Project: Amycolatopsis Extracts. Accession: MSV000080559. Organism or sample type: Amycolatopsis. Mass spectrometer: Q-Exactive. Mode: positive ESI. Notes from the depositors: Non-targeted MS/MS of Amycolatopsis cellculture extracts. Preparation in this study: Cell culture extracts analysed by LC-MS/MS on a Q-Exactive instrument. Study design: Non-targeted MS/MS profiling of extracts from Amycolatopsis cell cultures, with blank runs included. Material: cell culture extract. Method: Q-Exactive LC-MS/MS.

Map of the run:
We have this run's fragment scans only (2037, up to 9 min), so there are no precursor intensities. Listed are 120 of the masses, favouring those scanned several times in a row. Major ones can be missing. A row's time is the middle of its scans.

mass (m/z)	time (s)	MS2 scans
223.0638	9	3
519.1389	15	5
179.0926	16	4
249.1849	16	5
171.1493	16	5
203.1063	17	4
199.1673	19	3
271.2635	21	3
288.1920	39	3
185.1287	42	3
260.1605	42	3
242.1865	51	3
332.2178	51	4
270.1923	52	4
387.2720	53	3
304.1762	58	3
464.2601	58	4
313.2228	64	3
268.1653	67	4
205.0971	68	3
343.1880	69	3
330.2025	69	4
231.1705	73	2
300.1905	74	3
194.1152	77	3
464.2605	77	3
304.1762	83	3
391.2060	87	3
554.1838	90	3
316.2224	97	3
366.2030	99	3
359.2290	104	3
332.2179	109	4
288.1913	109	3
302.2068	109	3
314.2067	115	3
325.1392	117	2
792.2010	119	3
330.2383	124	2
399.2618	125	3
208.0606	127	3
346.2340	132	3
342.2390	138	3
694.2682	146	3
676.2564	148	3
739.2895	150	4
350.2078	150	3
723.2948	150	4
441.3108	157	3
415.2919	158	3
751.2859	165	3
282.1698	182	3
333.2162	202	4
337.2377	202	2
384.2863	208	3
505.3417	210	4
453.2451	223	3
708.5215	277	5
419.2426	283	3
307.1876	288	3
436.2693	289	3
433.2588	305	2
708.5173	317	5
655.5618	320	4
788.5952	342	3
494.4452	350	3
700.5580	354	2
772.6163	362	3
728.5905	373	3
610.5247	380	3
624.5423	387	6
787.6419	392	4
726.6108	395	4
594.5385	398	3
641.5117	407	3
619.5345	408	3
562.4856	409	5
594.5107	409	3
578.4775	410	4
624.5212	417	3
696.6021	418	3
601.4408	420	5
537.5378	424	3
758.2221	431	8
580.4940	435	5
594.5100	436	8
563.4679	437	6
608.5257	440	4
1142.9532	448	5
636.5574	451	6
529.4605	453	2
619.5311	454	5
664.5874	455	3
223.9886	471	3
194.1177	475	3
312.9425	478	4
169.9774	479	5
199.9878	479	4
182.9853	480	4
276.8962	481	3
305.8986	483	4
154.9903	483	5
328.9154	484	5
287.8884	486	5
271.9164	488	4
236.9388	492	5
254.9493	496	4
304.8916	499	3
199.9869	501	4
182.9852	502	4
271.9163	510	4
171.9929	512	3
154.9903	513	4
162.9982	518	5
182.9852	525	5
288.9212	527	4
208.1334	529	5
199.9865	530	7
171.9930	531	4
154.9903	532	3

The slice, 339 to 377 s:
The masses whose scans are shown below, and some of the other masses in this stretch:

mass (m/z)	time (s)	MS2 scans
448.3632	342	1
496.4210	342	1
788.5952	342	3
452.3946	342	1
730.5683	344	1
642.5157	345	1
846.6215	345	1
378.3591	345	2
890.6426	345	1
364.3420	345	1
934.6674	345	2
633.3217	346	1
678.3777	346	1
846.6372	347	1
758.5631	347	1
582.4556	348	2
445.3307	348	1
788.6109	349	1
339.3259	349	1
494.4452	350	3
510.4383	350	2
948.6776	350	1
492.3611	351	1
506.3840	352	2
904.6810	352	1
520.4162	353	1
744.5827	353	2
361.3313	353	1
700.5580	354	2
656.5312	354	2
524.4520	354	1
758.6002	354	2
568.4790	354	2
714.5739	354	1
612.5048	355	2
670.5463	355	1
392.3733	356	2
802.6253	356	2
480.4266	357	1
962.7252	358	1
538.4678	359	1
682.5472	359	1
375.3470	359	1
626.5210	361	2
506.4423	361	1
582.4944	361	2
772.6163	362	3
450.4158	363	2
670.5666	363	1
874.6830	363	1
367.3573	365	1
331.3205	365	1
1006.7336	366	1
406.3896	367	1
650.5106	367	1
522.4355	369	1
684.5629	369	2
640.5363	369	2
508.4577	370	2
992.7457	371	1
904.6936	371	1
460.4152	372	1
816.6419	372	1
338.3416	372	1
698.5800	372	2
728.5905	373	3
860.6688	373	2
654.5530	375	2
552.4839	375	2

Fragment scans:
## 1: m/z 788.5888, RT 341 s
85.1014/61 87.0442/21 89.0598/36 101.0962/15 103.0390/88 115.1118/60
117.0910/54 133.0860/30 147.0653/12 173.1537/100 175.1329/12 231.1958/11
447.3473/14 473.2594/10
Fragments with one fitting formula: 173.1537 C10H21O2+, 133.0860 C6H13O3+, 117.0910 C6H13O2+, 115.1118 C7H15O+, 103.0390 C4H7O3+, 101.0962 C6H13O+, 89.0598 C4H9O2+, 87.0442 C4H7O2+, 85.1014 C6H13+.

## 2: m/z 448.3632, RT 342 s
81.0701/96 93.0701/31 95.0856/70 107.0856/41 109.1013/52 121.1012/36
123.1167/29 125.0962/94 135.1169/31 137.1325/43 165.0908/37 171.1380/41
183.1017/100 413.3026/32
Best ion formula, uncertain: C24H50NO6+. Another ion of the same compound would help confirm this.
Fragment ions: 81.0701 C6H9+; 93.0701 C7H9+; 95.0856 C7H11+; 107.0856 C8H11+; 109.1013 C8H13+; 121.1012 C9H13+; 123.1167 C9H15+; 125.0962 C8H13O+; 135.1169 C10H15+; 137.1325 C10H17+; 165.0908 C10H13O2+; 171.1380 C10H19O2+; 183.1017 C10H15O3+

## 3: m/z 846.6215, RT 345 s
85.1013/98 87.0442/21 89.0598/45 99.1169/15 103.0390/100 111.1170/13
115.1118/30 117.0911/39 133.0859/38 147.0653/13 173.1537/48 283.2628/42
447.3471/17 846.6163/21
Fragments with one fitting formula: 173.1537 C10H21O2+, 133.0859 C6H13O3+, 117.0911 C6H13O2+, 115.1118 C7H15O+, 111.1170 C8H15+, 103.0390 C4H7O3+, 99.1169 C7H15+, 89.0598 C4H9O2+, 87.0442 C4H7O2+, 85.1013 C6H13+.

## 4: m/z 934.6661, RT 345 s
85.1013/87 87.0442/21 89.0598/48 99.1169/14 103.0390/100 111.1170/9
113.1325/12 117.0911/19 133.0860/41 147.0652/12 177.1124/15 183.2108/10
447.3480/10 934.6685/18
Fragments with one fitting formula: 133.0860 C6H13O3+, 117.0911 C6H13O2+, 113.1325 C8H17+, 111.1170 C8H15+, 103.0390 C4H7O3+, 99.1169 C7H15+, 89.0598 C4H9O2+, 87.0442 C4H7O2+, 85.1013 C6H13+.

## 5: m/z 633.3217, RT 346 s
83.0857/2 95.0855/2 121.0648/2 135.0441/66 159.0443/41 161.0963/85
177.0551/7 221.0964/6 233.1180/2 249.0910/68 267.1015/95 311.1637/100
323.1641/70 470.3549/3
Ranked ion formulas (unconfirmed): C41H45O6+ 0.41.

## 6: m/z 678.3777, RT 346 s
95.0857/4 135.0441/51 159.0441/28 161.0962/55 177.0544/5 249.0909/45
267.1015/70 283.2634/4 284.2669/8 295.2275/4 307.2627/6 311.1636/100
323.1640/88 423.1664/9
Ranked ion formulas (unconfirmed): C36H57NO9P+ 0.15.

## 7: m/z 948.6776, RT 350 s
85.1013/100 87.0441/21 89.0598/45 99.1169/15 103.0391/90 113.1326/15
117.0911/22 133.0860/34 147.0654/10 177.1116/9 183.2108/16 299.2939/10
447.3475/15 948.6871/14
Fragments with one fitting formula: 147.0654 C6H11O4+, 133.0860 C6H13O3+, 117.0911 C6H13O2+, 113.1326 C8H17+, 103.0391 C4H7O3+, 99.1169 C7H15+, 89.0598 C4H9O2+, 87.0441 C4H7O2+, 85.1013 C6H13+.

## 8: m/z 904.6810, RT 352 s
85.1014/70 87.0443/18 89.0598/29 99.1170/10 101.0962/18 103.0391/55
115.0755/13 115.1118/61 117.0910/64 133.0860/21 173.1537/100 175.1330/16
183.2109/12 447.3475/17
Fragments with one fitting formula: 173.1537 C10H21O2+, 133.0860 C6H13O3+, 117.0910 C6H13O2+, 115.1118 C7H15O+, 115.0755 C6H11O2+, 103.0391 C4H7O3+, 101.0962 C6H13O+, 99.1170 C7H15+, 89.0598 C4H9O2+, 87.0443 C4H7O2+, 85.1014 C6H13+.

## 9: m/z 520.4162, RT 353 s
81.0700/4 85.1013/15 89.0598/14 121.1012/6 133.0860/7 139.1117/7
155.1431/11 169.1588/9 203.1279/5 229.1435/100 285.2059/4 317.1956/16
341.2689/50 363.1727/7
Fragments with one fitting formula: 169.1588 C11H21O+, 155.1431 C10H19O+, 139.1117 C9H15O+, 133.0860 C6H13O3+, 121.1012 C9H13+, 89.0598 C4H9O2+, 85.1013 C6H13+.

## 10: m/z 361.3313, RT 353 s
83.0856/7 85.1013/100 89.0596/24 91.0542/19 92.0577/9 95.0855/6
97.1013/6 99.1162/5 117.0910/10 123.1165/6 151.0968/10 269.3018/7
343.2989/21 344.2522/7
C21H45O4+; most likely C21H44O4 as [M+H]+. No structure assigned.
Ranked candidates for C21H44O4 [M+H]+: 2-[2-(2-pentadecoxyethoxy)ethoxy]ethanol, CCCCCCCCCCCCCCCOCCOCCOCCO (37%); none of these (63%)
Fragment ions: 83.0856 C6H11+; 85.1013 C6H13+; 91.0542 C7H7+; 95.0855 C7H11+; 97.1013 C7H13+; 99.1162 C7H15+; 117.0910 C6H13O2+; 123.1165 C9H15+; 151.0968 C6H15O4+

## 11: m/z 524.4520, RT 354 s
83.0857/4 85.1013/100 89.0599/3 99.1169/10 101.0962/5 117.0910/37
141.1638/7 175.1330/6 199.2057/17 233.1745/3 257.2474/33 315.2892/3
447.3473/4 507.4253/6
C28H62NO7+; most likely C28H58O7 as [M+NH4]+. No structure assigned.
Ranked candidates for C28H58O7 [M+NH4]+: CCCCCCCCCCOCC(C)OCC(C)OCC(C)OCC(C)OCC(C)OCC(C)O (in silico) (22%); none of these (78%)
Fragment ions: 83.0857 C6H11+; 85.1013 C6H13+; 99.1169 C7H15+; 101.0962 C6H13O+; 117.0910 C6H13O2+; 141.1638 C10H21+; 175.1330 C9H19O3+; 199.2057 C13H27O+; 257.2474 C16H33O2+; 507.4253 C28H59O7+ loss of NH3

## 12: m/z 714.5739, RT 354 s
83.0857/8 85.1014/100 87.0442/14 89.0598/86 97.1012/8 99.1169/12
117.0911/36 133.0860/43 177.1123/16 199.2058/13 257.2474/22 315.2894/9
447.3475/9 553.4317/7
Tentatively CCCCCCCCCCCCCCCCCOCCOCCOCCOCCOCCOCCOCCOCCOCCOCCO or a related isomer (C37H76O11, [M+NH4]+). Likely class: Organooxygen compounds.
Fragment ions: 83.0857 C6H11+; 85.1014 C6H13+; 87.0442 C4H7O2+; 97.1012 C7H13+; 99.1169 C7H15+; 117.0911 C6H13O2+; 199.2058 C13H27O+; 257.2474 C16H33O2+; 315.2894 C19H39O3+; 553.4317 C29H61O9+ loss of C8H19NO2

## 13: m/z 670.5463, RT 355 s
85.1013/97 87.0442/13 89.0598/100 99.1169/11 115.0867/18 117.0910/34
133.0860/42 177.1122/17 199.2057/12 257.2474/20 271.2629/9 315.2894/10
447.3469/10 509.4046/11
C35H76NO10+; most likely C35H72O10 as [M+NH4]+. No structure assigned.
Ranked candidates for C35H72O10 [M+NH4]+: CCCCCCCCCCCCCCOCC(C)OCC(C)OCC(C)OCCOCCOCCOCCOCCOCCO (43%); CCCCCCCCCCCCCOCC(C)OCC(C)OCC(C)OCC(C)OCCOCCOCCOCCOCCO (5%); none of these (52%)
Fragment ions: 85.1013 C6H13+; 87.0442 C4H7O2+; 99.1169 C7H15+; 117.0910 C6H13O2+; 199.2057 C13H27O+; 257.2474 C16H33O2+; 271.2629 C17H35O2+; 315.2894 C19H39O3+; 509.4046 C27H57O8+ loss of C8H19NO2

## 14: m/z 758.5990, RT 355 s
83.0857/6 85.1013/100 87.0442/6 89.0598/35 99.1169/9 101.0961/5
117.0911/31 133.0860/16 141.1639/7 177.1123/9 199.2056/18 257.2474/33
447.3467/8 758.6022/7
Tentatively CCCCCCCCCCCCCCCCCOCCOCCOCCOCCOCCOCCOCCOCCOCCOCCOCCO or a related isomer (C39H80O12, [M+NH4]+). A better scan would help confirm this.
Fragment ions: 83.0857 C6H11+; 85.1013 C6H13+; 87.0442 C4H7O2+; 89.0598 C4H9O2+; 99.1169 C7H15+; 101.0961 C6H13O+; 117.0911 C6H13O2+; 133.0860 C6H13O3+; 141.1639 C10H21+; 177.1123 C8H17O4+; 199.2056 C13H27O+; 257.2474 C16H33O2+; 758.6022 C39H84NO12+ (precursor)

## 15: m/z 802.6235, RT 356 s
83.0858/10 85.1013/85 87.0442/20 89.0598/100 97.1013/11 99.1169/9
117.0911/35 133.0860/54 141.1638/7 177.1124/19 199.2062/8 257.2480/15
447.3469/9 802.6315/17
Tentatively CCCCCCCCCCCCCCCCCOCCOCCOCCOCCOCCOCCOCCOCCOCCOCCOCCOCCO or a related isomer (C41H84O13, [M+NH4]+).
Fragment ions: 83.0858 C6H11+; 85.1013 C6H13+; 87.0442 C4H7O2+; 89.0598 C4H9O2+; 97.1013 C7H13+; 99.1169 C7H15+; 117.0911 C6H13O2+; 133.0860 C6H13O3+; 141.1638 C10H21+; 177.1124 C8H17O4+; 199.2062 C13H27O+; 257.2480 C16H33O2+; 802.6315 C41H88NO13+ (precursor)

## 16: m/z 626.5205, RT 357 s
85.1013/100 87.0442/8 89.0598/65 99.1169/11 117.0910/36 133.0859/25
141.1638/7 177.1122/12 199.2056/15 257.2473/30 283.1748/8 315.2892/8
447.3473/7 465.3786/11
Tentatively CCCCCCCCCCCCCCCCCOCCOCCOCCOCCOCCOCCOCCOCCO or a related isomer (C33H68O9, [M+NH4]+).
Fragment ions: 85.1013 C6H13+; 87.0442 C4H7O2+; 99.1169 C7H15+; 117.0910 C6H13O2+; 141.1638 C10H21+; 199.2056 C13H27O+; 257.2473 C16H33O2+; 283.1748 C12H27O7+; 315.2892 C19H39O3+; 465.3786 C25H53O7+ loss of C8H19NO2

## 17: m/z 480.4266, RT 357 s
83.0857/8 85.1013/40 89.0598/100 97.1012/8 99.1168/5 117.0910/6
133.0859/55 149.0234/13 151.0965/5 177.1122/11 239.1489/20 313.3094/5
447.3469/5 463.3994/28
Tentatively 2-[2-[2-[2-(2-hexadecoxyethoxy)ethoxy]ethoxy]ethoxy]ethanol, CCCCCCCCCCCCCCCCOCCOCCOCCOCCOCCO or a related isomer (C26H54O6, [M+NH4]+).
Fragment ions: 83.0857 C6H11+; 85.1013 C6H13+; 97.1012 C7H13+; 99.1168 C7H15+; 117.0910 C6H13O2+; 151.0965 C6H15O4+; 239.1489 C10H23O6+; 463.3994 C26H55O6+ loss of NH3

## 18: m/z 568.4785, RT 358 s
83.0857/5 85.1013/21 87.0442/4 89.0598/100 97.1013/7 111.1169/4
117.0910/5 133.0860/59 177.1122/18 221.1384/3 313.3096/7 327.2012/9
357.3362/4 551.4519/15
Tentatively CCCCCCCCCCCCCCCCOCCOCCOCCOCCOCCOCCOCCO or a related isomer (C30H62O8, [M+NH4]+).
Fragment ions: 83.0857 C6H11+; 85.1013 C6H13+; 87.0442 C4H7O2+; 97.1013 C7H13+; 117.0910 C6H13O2+; 327.2012 C14H31O8+; 551.4519 C30H63O8+ loss of NH3

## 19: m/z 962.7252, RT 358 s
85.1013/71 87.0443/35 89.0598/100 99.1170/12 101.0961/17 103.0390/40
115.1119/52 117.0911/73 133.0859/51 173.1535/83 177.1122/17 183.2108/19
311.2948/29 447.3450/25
Fragments with one fitting formula: 133.0859 C6H13O3+, 117.0911 C6H13O2+, 115.1119 C7H15O+, 103.0390 C4H7O3+, 101.0961 C6H13O+, 99.1170 C7H15+, 89.0598 C4H9O2+, 87.0443 C4H7O2+, 85.1013 C6H13+.

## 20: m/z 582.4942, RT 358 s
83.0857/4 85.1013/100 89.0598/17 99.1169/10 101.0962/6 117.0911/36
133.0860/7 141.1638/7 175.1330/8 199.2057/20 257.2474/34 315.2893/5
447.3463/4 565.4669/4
C31H68NO8+; most likely C31H64O8 as [M+NH4]+. No structure assigned. Likely class: Organooxygen compounds.
Ranked candidates for C31H64O8 [M+NH4]+: CCCCCCCCCCOCC(C)OCC(C)OCC(C)OCC(C)OCC(C)OCC(C)OCC(C)O (in silico) (19%); none of these (81%)
Fragment ions: 83.0857 C6H11+; 85.1013 C6H13+; 99.1169 C7H15+; 101.0962 C6H13O+; 117.0911 C6H13O2+; 141.1638 C10H21+; 175.1330 C9H19O3+; 199.2057 C13H27O+; 257.2474 C16H33O2+; 315.2893 C19H39O3+

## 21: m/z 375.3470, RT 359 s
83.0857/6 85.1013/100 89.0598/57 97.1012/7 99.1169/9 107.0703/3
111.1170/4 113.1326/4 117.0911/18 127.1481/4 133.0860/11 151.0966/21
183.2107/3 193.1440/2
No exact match. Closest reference: Triethylene Glycol Monododecyl Ether, CCCCCCCCCCCCOCCOCCOCCO ([M+H]+ 319.2843), shifted by +56.0626 (+C4H8). That gives C22H46O4 ([M+H]+). The link is tentative.
Fragment ions: 85.1013 C6H13+; 97.1012 C7H13+; 99.1169 C7H15+; 107.0703 C4H11O3+; 113.1326 C8H17+; 127.1481 C9H19+; 151.0966 C6H15O4+

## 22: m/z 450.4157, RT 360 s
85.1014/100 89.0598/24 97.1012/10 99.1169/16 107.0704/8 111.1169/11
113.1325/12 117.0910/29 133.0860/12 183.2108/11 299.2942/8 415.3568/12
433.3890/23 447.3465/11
C25H56NO5+; most likely C25H52O5 as [M+NH4]+. No structure assigned. Likely class: Organooxygen compounds.
Ranked candidates for C25H52O5 [M+NH4]+: CCCCCCCCCCCCCOCC(C)OCC(C)OCC(C)OCC(C)O (in silico) (17%); CC(C)CCCCCCCCCCOCC(C)OCC(C)OCC(C)OCC(C)O (in silico) (3%); none of these (80%)
Fragment ions: 85.1014 C6H13+; 97.1012 C7H13+; 99.1169 C7H15+; 107.0704 C4H11O3+; 111.1169 C8H15+; 113.1325 C8H17+; 117.0910 C6H13O2+; 183.2108 C13H27+; 433.3890 C25H53O5+ loss of NH3

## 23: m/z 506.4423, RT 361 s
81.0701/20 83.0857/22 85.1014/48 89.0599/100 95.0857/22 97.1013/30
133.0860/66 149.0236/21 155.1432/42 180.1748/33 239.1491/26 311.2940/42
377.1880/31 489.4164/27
Ion formula C28H60NO6+; adduct and structure open.
Fragment ions: 81.0701 C6H9+; 83.0857 C6H11+; 85.1014 C6H13+; 95.0857 C7H11+; 97.1013 C7H13+; 155.1432 C10H19O+; 180.1748 C12H22N+; 239.1491 C10H23O6+; 489.4164 C28H57O6+ loss of NH3

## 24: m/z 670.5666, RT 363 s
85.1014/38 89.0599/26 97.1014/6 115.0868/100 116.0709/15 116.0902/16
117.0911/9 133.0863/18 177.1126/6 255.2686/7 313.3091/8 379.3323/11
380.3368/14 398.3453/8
Fragments with one fitting formula: 133.0863 C6H13O3+, 117.0911 C6H13O2+, 116.0709 C5H10NO2+, 115.0868 C5H11N2O+, 97.1014 C7H13+, 89.0599 C4H9O2+, 85.1014 C6H13+.

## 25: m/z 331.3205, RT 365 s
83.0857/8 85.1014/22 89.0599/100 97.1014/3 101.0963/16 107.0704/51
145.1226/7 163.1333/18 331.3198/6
Ion formula C20H43O3+; adduct and structure open.
Fragment ions: 83.0857 C6H11+; 85.1014 C6H13+; 101.0963 C6H13O+; 107.0704 C4H11O3+; 145.1226 C8H17O2+ loss of C12H26O; 163.1333 C8H19O3+ loss of C12H24; 331.3198 C20H43O3+ (precursor)

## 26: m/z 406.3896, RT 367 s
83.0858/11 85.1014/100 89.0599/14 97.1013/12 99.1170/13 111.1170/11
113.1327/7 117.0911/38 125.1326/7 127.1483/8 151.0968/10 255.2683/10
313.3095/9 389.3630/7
C23H52NO4+; most likely C23H48O4 as [M+NH4]+. No structure assigned.
Ranked candidates for C23H48O4 [M+NH4]+: CCCCCCCCCCCCCCOCC(C)OCC(C)OCC(C)O (23%); 2-[2-(2-tetradecoxypropoxy)propoxy]propan-1-ol, CCCCCCCCCCCCCCOC(C)COC(C)COC(C)CO (3%); none of these (74%)
Fragment ions: 83.0858 C6H11+; 85.1014 C6H13+; 97.1013 C7H13+; 99.1170 C7H15+; 111.1170 C8H15+; 113.1327 C8H17+; 117.0911 C6H13O2+; 125.1326 C9H17+; 127.1483 C9H19+; 151.0968 C6H15O4+; 313.3095 C20H41O2+; 389.3630 C23H49O4+ loss of NH3

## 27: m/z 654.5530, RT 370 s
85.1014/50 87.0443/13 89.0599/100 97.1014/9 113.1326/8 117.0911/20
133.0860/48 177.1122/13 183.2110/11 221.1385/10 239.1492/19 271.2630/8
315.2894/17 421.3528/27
C35H76NO9+; most likely C35H72O9 as [M+NH4]+. No structure assigned. Likely class: Organooxygen compounds.
Ranked candidates for C35H72O9 [M+NH4]+: CCCCCCCCCCCCCCCOCCOCCOCCOCCOCCOCCOCCOCCOCCCC (18%); none of these (82%)
Fragment ions: 85.1014 C6H13+; 87.0443 C4H7O2+; 97.1014 C7H13+; 113.1326 C8H17+; 117.0911 C6H13O2+; 183.2110 C13H27+; 239.1492 C10H23O6+; 271.2630 C17H35O2+; 315.2894 C19H39O3+; 421.3528 C23H49O6+

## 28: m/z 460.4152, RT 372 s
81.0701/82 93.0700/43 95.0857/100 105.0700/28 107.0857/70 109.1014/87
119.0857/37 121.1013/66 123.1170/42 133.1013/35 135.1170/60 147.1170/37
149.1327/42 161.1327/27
C30H54NO2+; most likely C30H50O2 as [M+NH4]+. No structure assigned.
Ranked candidates for C30H50O2 [M+NH4]+: diepoxysqualene, CC(=CCCC=C(C)CCC=C(C)CCC1OC1(C)C)CCC=C(C)CCC1OC1(C)C (20%); CC(=CCCC=C(C)CCC1OC1(C)C)CCC=C(C)CCC=C(C)CCC1OC1(C)C (3%); none of these (77%)
Fragment ions: 81.0701 C6H9+; 93.0700 C7H9+; 95.0857 C7H11+; 105.0700 C8H9+; 107.0857 C8H11+; 109.1014 C8H13+; 119.0857 C9H11+; 121.1013 C9H13+; 123.1170 C9H15+; 133.1013 C10H13+; 135.1170 C10H15+; 147.1170 C11H15+; 149.1327 C11H17+; 161.1327 C12H17+

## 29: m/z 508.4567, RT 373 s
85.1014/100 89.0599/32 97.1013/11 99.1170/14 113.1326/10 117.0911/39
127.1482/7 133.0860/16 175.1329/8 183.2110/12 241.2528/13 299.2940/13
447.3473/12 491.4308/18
C28H62NO6+; most likely C28H58O6 as [M+NH4]+. No structure assigned.
Ranked candidates for C28H58O6 [M+NH4]+: CCCCCCCCCCCCCOCC(C)OCC(C)OCC(C)OCC(C)OCC(C)O (in silico) (17%); none of these (83%)
Fragment ions: 85.1014 C6H13+; 97.1013 C7H13+; 99.1170 C7H15+; 113.1326 C8H17+; 117.0911 C6H13O2+; 127.1482 C9H19+; 175.1329 C9H19O3+; 183.2110 C13H27+; 241.2528 C16H33O+; 491.4308 C28H59O6+ loss of NH3

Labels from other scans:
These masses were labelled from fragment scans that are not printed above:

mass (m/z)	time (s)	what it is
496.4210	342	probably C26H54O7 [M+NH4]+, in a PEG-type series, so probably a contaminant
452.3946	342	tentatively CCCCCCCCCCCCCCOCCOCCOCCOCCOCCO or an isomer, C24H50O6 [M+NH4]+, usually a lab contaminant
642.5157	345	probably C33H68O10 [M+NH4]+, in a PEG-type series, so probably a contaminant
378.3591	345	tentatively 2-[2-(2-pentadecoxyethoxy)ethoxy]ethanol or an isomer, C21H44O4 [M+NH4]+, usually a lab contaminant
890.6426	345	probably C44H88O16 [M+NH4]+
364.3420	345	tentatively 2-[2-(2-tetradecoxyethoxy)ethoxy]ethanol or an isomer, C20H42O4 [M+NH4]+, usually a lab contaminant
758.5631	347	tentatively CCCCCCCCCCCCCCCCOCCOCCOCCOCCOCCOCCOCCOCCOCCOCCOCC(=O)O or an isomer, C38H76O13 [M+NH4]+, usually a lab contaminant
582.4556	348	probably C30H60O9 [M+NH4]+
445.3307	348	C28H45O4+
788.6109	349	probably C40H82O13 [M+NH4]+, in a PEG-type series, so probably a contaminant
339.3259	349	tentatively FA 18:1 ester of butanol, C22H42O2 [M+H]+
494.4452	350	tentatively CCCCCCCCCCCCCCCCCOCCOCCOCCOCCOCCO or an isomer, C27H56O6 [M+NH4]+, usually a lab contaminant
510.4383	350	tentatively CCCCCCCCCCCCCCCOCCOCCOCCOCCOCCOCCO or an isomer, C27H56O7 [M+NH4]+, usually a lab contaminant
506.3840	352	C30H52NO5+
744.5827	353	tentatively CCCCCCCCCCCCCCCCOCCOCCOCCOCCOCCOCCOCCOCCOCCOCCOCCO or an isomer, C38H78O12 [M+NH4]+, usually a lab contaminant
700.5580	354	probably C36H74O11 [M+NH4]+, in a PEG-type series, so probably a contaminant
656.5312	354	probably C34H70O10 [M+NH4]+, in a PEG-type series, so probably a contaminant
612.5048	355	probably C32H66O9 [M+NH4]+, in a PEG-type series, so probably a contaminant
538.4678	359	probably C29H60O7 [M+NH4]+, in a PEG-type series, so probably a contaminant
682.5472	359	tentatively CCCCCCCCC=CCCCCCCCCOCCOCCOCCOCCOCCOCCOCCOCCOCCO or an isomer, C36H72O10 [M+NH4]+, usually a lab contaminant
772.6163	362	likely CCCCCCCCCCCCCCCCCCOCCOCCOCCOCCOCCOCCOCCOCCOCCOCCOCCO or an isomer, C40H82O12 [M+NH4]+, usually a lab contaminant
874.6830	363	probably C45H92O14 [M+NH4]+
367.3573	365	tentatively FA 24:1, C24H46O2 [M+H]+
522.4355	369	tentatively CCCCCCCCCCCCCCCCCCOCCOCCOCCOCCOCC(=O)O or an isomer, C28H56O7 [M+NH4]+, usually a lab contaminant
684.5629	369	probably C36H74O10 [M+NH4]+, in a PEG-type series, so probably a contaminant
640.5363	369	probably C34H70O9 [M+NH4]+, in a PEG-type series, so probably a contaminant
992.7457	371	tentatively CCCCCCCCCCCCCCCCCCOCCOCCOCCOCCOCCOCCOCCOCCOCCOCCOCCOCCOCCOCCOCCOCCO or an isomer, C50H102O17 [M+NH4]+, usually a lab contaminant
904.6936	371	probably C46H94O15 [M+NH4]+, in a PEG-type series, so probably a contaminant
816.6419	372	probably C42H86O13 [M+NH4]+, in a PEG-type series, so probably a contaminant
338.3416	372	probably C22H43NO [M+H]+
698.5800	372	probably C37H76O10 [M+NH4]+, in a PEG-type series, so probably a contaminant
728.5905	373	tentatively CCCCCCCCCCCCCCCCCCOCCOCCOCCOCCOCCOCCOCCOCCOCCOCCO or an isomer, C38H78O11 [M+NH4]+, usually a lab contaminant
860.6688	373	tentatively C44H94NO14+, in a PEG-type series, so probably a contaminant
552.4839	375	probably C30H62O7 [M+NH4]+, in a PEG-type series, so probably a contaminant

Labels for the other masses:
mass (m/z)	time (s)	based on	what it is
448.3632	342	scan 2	tentatively C24H50NO6+
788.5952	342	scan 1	unassigned
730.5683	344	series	probably an ethoxylated polymer, one of a series 44.026 Da apart in neutral mass
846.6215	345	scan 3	unassigned
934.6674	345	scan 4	unassigned
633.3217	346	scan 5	unassigned
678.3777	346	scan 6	unassigned
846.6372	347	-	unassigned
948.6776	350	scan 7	unassigned
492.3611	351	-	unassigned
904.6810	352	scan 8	unassigned
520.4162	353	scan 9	unassigned
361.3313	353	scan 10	probably C21H44O4 [M+H]+
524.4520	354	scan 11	probably C28H58O7 [M+NH4]+, in a PEG-type series, so probably a contaminant
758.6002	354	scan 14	tentatively CCCCCCCCCCCCCCCCCOCCOCCOCCOCCOCCOCCOCCOCCOCCOCCOCCO or an isomer, C39H80O12 [M+NH4]+, usually a lab contaminant
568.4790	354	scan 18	tentatively CCCCCCCCCCCCCCCCOCCOCCOCCOCCOCCOCCOCCO or an isomer, C30H62O8 [M+NH4]+, usually a lab contaminant
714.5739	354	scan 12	tentatively CCCCCCCCCCCCCCCCCOCCOCCOCCOCCOCCOCCOCCOCCOCCOCCO or an isomer, C37H76O11 [M+NH4]+, usually a lab contaminant
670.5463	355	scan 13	probably C35H72O10 [M+NH4]+, in a PEG-type series, so probably a contaminant
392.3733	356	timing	probably [M+NH4]+ of the molecule that gives 375.3470 (C22H46O4)
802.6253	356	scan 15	tentatively CCCCCCCCCCCCCCCCCOCCOCCOCCOCCOCCOCCOCCOCCOCCOCCOCCOCCO or an isomer, C41H84O13 [M+NH4]+, usually a lab contaminant
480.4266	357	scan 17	tentatively 2-[2-[2-[2-(2-hexadecoxyethoxy)ethoxy]ethoxy]ethoxy]ethanol or an isomer, C26H54O6 [M+NH4]+, usually a lab contaminant
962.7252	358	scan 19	unassigned
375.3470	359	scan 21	probably C22H46O4 [M+H]+
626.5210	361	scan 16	tentatively CCCCCCCCCCCCCCCCCOCCOCCOCCOCCOCCOCCOCCOCCO or an isomer, C33H68O9 [M+NH4]+, usually a lab contaminant
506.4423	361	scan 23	C28H60NO6+, in a PEG-type series, so probably a contaminant
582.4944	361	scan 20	probably C31H64O8 [M+NH4]+, in a PEG-type series, so probably a contaminant
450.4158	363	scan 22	probably C25H52O5 [M+NH4]+
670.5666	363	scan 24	unassigned
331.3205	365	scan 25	C20H43O3+
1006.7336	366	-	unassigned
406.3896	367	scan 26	probably C23H48O4 [M+NH4]+
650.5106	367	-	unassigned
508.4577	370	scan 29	probably C28H58O6 [M+NH4]+, in a PEG-type series, so probably a contaminant
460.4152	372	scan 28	probably C30H50O2 [M+NH4]+
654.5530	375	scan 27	probably C35H72O9 [M+NH4]+, in a PEG-type series, so probably a contaminant

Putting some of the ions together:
- At 359 s, 2 masses probably come from one molecule, C22H46O4: 375.3470 [M+H]+ and 392.3733 [M+NH4]+.